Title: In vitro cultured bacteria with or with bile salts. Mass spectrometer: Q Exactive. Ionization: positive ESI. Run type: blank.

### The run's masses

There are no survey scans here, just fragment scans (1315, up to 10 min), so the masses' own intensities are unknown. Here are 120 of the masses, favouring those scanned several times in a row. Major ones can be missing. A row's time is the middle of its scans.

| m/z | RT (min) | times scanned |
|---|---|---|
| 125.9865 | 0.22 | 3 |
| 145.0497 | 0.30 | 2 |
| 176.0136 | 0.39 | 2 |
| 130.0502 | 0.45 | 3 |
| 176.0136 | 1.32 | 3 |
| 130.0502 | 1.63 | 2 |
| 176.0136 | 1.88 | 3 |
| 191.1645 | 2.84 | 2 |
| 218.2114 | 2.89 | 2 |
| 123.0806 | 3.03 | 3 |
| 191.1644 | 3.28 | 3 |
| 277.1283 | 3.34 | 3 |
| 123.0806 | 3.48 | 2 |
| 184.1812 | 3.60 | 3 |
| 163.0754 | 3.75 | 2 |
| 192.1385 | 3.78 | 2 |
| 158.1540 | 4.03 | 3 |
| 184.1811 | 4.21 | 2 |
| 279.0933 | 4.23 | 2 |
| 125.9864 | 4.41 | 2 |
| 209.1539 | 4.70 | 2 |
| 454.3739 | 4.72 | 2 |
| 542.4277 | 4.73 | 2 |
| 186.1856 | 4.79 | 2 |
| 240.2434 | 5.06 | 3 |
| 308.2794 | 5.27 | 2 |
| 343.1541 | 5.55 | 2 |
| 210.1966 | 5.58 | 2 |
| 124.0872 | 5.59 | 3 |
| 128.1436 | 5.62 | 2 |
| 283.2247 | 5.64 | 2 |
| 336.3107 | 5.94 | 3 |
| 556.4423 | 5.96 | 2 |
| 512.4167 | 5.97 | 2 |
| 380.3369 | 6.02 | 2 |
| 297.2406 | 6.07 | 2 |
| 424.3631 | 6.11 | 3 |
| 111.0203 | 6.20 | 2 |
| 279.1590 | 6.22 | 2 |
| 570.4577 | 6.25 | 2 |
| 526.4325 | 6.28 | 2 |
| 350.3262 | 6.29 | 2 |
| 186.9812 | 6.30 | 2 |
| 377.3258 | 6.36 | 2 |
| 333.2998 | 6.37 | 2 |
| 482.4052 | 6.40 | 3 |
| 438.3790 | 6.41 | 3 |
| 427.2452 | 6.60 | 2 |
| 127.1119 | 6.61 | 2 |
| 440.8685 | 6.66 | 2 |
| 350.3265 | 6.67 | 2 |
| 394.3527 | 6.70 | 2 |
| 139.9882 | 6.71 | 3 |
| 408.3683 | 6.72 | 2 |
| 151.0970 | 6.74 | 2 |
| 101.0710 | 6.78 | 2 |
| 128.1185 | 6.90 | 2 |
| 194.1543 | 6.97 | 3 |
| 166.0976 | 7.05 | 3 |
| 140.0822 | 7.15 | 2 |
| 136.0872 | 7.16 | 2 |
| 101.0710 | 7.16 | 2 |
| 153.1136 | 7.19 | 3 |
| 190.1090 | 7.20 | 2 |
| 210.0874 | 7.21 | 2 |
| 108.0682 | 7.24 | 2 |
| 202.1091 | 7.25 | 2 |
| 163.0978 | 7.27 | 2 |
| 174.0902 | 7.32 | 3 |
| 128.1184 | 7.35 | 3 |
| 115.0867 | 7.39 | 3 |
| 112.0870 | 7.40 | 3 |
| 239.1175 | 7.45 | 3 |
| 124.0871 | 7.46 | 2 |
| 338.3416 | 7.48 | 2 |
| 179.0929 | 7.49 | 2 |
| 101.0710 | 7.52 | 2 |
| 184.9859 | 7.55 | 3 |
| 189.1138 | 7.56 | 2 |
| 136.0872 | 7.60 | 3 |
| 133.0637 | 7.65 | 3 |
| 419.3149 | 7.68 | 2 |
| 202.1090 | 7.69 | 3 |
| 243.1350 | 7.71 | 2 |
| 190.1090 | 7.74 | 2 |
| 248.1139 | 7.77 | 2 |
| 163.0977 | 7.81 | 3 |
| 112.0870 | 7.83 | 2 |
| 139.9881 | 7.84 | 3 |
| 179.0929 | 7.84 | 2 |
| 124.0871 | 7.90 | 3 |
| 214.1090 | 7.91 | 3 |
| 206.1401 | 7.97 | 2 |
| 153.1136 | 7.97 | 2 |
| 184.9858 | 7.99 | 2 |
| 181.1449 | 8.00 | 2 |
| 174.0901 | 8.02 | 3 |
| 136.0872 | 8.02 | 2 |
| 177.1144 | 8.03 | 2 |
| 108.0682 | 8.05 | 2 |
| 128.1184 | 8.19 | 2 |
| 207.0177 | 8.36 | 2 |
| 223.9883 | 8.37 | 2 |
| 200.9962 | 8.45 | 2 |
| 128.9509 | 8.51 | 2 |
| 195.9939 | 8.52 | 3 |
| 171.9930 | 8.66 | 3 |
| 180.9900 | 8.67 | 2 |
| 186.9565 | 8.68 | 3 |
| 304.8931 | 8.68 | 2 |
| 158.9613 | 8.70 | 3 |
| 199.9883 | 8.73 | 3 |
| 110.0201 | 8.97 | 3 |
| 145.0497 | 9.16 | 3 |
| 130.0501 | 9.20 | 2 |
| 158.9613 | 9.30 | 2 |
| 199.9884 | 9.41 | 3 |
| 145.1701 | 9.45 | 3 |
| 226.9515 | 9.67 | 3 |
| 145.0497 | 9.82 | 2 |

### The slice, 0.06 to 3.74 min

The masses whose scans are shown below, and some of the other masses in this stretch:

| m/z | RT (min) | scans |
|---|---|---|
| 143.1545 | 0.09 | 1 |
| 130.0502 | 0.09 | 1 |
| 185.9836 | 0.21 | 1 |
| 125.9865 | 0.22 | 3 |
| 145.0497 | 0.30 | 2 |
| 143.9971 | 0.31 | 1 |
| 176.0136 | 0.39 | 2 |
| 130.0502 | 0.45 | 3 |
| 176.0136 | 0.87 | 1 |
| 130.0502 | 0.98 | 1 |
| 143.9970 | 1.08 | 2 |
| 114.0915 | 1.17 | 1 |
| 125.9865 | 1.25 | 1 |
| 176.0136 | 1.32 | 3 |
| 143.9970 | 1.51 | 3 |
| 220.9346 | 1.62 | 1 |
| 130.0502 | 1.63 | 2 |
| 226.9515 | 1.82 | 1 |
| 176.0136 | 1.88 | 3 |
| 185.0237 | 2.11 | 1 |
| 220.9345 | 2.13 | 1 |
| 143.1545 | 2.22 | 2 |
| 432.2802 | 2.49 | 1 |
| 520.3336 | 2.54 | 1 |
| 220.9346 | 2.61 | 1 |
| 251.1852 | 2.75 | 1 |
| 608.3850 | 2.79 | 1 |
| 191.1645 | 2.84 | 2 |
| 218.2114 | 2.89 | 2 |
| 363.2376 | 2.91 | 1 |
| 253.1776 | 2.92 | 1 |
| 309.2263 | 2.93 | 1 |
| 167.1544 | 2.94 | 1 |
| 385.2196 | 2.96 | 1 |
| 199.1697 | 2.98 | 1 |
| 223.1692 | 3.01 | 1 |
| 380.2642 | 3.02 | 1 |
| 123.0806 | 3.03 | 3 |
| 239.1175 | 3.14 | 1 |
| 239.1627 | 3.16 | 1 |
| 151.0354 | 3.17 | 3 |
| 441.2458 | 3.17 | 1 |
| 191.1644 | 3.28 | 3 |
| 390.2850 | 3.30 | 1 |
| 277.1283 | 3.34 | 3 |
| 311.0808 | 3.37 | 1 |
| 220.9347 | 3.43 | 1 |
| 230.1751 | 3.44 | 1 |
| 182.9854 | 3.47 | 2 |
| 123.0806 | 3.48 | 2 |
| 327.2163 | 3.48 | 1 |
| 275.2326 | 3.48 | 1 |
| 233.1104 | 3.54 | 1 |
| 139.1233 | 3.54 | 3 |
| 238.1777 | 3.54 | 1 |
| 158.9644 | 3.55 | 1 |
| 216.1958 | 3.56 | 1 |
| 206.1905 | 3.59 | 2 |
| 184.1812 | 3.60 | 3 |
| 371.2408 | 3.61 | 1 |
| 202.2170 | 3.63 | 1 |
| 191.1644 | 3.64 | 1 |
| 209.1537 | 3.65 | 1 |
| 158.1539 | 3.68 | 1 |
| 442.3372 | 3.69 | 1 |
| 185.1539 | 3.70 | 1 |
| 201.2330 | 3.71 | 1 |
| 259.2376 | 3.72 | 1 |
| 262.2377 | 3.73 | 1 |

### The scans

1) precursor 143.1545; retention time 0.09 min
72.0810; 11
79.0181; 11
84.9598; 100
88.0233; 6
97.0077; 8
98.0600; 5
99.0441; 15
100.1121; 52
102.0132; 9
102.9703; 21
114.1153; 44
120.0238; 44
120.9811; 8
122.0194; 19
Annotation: C8H19N2+; most likely C8H18N2 as [M+H]+. No structure assigned. Much of the strong signal is not assigned to this ion.

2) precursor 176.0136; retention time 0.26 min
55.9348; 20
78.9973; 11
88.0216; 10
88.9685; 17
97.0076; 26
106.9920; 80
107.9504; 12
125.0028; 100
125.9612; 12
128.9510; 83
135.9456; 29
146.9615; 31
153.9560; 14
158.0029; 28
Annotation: Neutral losses: H2O to 158.0029, C5H8 to 107.9504. No confident formula. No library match.

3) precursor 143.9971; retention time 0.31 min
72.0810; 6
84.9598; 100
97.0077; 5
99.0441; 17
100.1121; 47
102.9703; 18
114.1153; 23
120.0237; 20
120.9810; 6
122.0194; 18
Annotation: No confident formula. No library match.

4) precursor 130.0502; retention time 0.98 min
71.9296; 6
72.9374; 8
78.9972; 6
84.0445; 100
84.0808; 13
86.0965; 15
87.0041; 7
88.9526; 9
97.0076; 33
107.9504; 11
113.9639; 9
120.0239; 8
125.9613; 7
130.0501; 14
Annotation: C5H8NO3+; most likely C5H7NO3 as [M+H]+. No structure assigned. (p = 0.80).
Structure candidates, most likely first: 0.26 Pyroglutamic acid, O=C1CCC(C(=O)O)N1 as [M+H]+; 0.07 4-hydroxy-2,3-dihydro-1H-pyrrole-2-carboxylic acid, O=C(O)C1CC(O)=CN1 as [M+H]+; 0.07 glutamic acid, NC(CCC(=O)O)C(=O)O as [M+H-H2O]+; 0.60 none of these
Peaks: 84.0445 C4H6NO+ (CH2O2 lost); 130.0501 C5H8NO3+ (precursor)

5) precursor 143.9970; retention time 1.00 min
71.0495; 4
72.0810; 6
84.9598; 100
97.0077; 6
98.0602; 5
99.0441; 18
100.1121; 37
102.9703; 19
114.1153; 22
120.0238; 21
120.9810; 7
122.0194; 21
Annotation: No confident formula. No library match.

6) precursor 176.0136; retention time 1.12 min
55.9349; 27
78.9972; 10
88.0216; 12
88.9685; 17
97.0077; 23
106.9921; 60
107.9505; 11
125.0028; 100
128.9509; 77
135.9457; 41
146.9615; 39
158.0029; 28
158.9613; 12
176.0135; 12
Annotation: Neutral losses: H2O to 158.0029, C5H8 to 107.9505. No confident formula. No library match.

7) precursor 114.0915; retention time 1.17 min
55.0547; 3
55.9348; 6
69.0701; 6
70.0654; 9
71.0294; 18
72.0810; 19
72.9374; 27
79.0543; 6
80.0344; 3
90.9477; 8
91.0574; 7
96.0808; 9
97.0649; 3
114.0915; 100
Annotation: The ion is C6H12NO+. A better scan would help confirm this.

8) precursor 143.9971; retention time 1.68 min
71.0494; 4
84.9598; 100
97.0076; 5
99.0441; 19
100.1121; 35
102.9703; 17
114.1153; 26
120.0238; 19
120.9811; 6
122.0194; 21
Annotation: No confident formula. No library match.

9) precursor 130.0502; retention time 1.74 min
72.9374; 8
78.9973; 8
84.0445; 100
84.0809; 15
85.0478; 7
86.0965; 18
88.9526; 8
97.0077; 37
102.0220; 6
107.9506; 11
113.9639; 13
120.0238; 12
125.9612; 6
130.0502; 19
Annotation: C5H8NO3+; most likely C5H7NO3 as [M+H]+. No structure assigned.

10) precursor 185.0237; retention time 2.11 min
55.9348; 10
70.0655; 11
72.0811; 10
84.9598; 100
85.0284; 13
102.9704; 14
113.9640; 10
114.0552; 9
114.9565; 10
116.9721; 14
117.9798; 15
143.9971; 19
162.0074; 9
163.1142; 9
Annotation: Likely inorganic or metal-containing ion. (p = 0.80)

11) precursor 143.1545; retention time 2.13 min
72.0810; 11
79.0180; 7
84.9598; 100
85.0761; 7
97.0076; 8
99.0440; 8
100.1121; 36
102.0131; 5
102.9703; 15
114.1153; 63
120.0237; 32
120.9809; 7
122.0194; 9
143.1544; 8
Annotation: C8H19N2+; most likely C8H18N2 as [M+H]+. No structure assigned. Much of the strong signal is not assigned to this ion.

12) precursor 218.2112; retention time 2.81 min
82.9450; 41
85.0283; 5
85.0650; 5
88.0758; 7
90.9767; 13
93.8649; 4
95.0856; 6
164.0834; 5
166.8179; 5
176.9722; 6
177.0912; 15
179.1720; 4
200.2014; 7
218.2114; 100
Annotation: The ion is C12H28NO2+.

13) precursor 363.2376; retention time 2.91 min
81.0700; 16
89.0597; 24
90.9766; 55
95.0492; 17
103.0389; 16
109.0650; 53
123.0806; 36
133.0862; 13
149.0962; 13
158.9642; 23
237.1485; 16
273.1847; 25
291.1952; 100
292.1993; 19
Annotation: C18H35O7+; most likely C18H34O7 as [M+H]+. No structure assigned. (p = 0.79).
Peaks: 81.0700 C6H9+; 89.0597 C4H9O2+; 95.0492 C6H7O+; 103.0389 C4H7O3+; 109.0650 C7H9O+; 123.0806 C8H11O+; 133.0862 C6H13O3+; 149.0962 C10H13O+; 273.1847 C18H25O2+; 291.1952 C18H27O3+

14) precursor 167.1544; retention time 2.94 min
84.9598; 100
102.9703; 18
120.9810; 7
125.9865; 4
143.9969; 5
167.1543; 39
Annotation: Ion formula probably C10H19N2+. Possibly formed in the source. Much of the strong signal is not assigned to this ion.

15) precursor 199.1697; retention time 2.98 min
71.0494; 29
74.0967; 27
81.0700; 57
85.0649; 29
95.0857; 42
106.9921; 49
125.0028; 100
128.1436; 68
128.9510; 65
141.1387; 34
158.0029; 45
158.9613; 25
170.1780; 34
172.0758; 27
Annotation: C12H23O2+; most likely C12H22O2 as [M+H]+. No structure assigned. Much of the strong signal is not assigned to this ion.

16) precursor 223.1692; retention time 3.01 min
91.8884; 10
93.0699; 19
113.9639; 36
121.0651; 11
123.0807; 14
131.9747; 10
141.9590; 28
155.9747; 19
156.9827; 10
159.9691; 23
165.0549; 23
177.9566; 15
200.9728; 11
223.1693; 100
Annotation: Ion formula probably C14H23O2+. Much of the strong signal is not assigned to this ion.

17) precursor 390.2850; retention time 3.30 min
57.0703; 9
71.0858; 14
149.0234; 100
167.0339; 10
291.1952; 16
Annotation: Small ions: 71.0858 C5H11+, 57.0703 C4H9+. No confident formula. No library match.

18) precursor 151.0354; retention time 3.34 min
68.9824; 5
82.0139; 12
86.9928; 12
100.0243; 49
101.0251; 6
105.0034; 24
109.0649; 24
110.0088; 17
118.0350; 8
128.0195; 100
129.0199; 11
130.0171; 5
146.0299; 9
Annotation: Reads as magnesium adduct ion (MgC5H7N2O2+). (p = 0.79)

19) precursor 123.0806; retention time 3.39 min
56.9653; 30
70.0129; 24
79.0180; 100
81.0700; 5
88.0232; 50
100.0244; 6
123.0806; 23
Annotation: C8H11O+; most likely C8H10O as [M+H]+. No structure assigned.

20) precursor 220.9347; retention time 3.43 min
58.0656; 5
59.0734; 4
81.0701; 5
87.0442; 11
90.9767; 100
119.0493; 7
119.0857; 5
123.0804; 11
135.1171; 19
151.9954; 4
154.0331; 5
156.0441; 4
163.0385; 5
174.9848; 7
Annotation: Likely inorganic or metal-containing ion. A better scan would help confirm this. (p = 0.78)

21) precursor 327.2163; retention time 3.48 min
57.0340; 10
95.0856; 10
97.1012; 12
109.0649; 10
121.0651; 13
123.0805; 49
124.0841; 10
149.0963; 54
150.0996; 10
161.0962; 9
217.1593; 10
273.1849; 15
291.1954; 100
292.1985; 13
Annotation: C18H31O5+; most likely C18H30O5 as [M+H]+. No structure assigned. (p = 0.84).
Peaks: 57.0340 C3H5O+; 95.0856 C7H11+; 97.1012 C7H13+; 109.0649 C7H9O+; 121.0651 C8H9O+; 123.0805 C8H11O+; 149.0963 C10H13O+; 161.0962 C11H13O+; 217.1593 C15H21O+; 273.1849 C18H25O2+ (3 H2O lost); 291.1954 C18H27O3+ (2 H2O lost)

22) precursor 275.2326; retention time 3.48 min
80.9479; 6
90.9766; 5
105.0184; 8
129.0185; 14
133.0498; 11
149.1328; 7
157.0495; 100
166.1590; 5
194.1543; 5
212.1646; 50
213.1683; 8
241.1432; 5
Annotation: No confident formula. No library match.

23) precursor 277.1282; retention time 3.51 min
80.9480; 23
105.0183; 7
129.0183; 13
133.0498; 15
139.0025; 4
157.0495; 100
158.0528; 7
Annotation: [M+H]+ of C12H20O7, probably Triethyl citrate, CCOC(=O)CC(O)(CC(=O)OCC)C(=O)OCC. (p = 0.85).
Structure candidates for C12H20O7 [M+H]+, most likely first: 0.85 Triethyl citrate, CCOC(=O)CC(O)(CC(=O)OCC)C(=O)OCC; 0.15 none of these
Peaks: 105.0183 C3H5O4+; 129.0183 C5H5O4+; 133.0498 C5H9O4+; 157.0495 C7H9O4+

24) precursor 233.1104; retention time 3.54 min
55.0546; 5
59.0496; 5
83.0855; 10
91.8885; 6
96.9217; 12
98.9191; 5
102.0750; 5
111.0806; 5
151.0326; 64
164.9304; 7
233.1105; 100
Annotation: C13H17N2S+; most likely C13H16N2S as [M+H]+. No structure assigned. (p = 0.86).
Peaks: 55.0546 C4H7+; 83.0855 C6H11+; 151.0326 C7H7N2S+ (C6H10 lost); 233.1105 C13H17N2S+ (precursor)

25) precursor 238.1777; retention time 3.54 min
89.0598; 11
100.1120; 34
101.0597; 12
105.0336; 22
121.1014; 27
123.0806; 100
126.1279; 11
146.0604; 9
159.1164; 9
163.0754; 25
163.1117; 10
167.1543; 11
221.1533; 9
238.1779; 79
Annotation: The ion is C12H25NNaO2+. This ion alone may not settle the call. (p = 0.98).
Peaks: 100.1120 C6H14N+; 101.0597 C5H9O2+; 121.1014 C9H13+; 123.0806 C8H11O+; 126.1279 C8H16N+; 238.1779 C12H25NNaO2+ (precursor)

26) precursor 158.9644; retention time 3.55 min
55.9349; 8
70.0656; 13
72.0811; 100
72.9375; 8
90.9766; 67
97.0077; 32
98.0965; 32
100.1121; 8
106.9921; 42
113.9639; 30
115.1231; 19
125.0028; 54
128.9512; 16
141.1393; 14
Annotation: No confident formula. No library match.

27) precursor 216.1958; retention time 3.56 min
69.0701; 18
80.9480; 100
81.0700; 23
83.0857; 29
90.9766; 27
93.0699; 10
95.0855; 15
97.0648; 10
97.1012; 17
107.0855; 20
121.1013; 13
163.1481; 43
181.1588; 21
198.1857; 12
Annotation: The ion is C12H26NO2+. (p = 1.00).
Peaks: 69.0701 C5H9+; 81.0700 C6H9+; 83.0857 C6H11+; 93.0699 C7H9+; 95.0855 C7H11+; 97.0648 C6H9O+; 97.1012 C7H13+; 107.0855 C8H11+; 121.1013 C9H13+; 163.1481 C12H19+ (2 H2O + NH3 lost); 181.1588 C12H21O+ (H2O + NH3 lost); 198.1857 C12H24NO+ (H2O lost)

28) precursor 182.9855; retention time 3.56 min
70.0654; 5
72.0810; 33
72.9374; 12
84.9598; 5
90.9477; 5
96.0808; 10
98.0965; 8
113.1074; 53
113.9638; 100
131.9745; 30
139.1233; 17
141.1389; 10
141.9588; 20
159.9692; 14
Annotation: Likely inorganic or metal-containing ion. (p = 0.80)

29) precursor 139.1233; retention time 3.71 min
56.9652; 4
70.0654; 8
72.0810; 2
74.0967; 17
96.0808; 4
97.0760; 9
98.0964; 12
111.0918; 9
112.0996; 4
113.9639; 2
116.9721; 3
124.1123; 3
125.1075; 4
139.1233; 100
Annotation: Ion formula probably C8H15N2+. This spectrum alone may not be enough to confirm it. (p = 0.73).
Peaks: 70.0654 C4H8N+ (C4H7N lost); 72.0810 C4H10N+ (C4H5N lost); 74.0967 C4H12N+ (C4H3N lost); 96.0808 C6H10N+ (C2H5N lost); 97.0760 C5H9N2+ (C3H6 lost); 98.0964 C6H12N+ (C2H3N lost); 111.0918 C6H11N2+ (C2H4 lost); 125.1075 C7H13N2+ (CH2 lost); 139.1233 C8H15N2+ (precursor)

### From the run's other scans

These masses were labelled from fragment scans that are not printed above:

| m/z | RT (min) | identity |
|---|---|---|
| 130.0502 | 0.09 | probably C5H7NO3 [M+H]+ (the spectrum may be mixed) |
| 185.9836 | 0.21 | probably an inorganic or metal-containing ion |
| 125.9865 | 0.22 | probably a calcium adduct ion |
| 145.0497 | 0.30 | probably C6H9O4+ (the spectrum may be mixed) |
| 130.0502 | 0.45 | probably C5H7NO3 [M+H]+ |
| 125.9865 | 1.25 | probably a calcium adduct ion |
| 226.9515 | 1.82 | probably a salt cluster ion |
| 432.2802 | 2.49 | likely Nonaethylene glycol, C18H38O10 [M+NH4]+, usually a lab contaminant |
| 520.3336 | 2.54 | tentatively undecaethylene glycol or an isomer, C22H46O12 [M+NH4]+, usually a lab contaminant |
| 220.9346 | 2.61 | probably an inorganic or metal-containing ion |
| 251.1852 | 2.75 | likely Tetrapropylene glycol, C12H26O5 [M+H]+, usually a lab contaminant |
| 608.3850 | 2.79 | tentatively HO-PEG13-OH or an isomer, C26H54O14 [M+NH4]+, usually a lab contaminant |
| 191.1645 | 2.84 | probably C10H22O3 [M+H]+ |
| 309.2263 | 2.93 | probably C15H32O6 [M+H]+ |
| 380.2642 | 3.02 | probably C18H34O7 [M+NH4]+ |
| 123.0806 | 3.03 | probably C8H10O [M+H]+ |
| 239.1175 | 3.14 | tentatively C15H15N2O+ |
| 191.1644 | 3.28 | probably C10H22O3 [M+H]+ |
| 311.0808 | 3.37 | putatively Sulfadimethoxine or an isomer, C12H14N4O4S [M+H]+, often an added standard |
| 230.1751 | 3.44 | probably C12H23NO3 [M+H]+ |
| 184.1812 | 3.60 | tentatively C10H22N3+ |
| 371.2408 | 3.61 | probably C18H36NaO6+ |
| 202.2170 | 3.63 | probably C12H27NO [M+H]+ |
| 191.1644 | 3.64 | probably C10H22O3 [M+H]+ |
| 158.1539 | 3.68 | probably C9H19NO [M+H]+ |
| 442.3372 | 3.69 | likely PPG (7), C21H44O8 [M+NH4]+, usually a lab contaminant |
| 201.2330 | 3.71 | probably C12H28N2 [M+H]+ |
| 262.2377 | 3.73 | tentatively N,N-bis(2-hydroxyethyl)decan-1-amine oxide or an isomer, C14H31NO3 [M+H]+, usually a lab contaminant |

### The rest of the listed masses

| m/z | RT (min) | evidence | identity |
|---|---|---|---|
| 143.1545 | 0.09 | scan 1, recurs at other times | probably C8H18N2 [M+H]+ (the spectrum may be mixed) (perhaps background, or a peak's tail) |
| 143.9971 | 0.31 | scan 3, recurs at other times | unknown (perhaps background, or a peak's tail) |
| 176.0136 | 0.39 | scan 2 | unknown |
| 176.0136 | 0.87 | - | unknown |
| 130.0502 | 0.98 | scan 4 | probably C5H7NO3 [M+H]+ |
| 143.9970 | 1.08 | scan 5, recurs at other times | unknown (perhaps background, or a peak's tail) |
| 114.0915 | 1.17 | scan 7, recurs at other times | probably C6H12NO+ (perhaps background, or a peak's tail) |
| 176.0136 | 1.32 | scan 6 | unknown |
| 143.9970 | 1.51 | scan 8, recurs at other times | unknown (perhaps background, or a peak's tail) |
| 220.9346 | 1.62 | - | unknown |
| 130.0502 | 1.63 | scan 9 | probably C5H7NO3 [M+H]+ |
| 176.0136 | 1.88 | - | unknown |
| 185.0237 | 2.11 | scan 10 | probably an inorganic or metal-containing ion |
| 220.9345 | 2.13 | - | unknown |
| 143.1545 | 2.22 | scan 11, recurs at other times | probably C8H18N2 [M+H]+ (the spectrum may be mixed) (perhaps background, or a peak's tail) |
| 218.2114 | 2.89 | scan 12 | probably C12H28NO2+ |
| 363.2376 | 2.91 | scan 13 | probably C18H34O7 [M+H]+ |
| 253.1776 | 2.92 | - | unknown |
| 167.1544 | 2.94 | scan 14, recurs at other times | tentatively C10H19N2+ (the spectrum may be mixed) (perhaps background, or a peak's tail) |
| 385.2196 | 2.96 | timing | probably [M+Na]+ of the molecule that gives 363.2376 (C18H34O7) |
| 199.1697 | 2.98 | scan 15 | probably C12H22O2 [M+H]+ (the spectrum may be mixed) |
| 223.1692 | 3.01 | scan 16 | tentatively C14H23O2+ (the spectrum may be mixed) |
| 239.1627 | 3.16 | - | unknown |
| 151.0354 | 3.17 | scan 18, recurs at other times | probably a magnesium adduct ion (perhaps background, or a peak's tail) |
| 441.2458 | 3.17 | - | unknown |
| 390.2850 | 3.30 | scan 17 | unknown |
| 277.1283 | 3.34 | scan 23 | likely Triethyl citrate, C12H20O7 [M+H]+, usually a lab contaminant |
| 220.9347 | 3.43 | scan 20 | probably an inorganic or metal-containing ion |
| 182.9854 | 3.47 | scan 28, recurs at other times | probably an inorganic or metal-containing ion (perhaps background, or a peak's tail) |
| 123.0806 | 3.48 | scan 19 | probably C8H10O [M+H]+ |
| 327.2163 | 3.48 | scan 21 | probably C18H30O5 [M+H]+ |
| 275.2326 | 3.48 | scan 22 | unknown |
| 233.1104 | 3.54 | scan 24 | probably C13H16N2S [M+H]+ |
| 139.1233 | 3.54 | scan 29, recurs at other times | tentatively C8H15N2+ (perhaps background, or a peak's tail) |
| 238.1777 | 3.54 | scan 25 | probably C12H25NNaO2+ |
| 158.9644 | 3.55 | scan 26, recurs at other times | unknown (perhaps background, or a peak's tail) |
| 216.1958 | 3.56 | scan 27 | C12H26NO2+ |
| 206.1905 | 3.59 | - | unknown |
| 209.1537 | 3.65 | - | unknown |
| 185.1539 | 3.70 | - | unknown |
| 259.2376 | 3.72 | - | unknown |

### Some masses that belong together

- At 2.91 min, 2 masses probably come from one molecule, C18H34O7: 363.2376 [M+H]+ and 385.2196 [M+Na]+.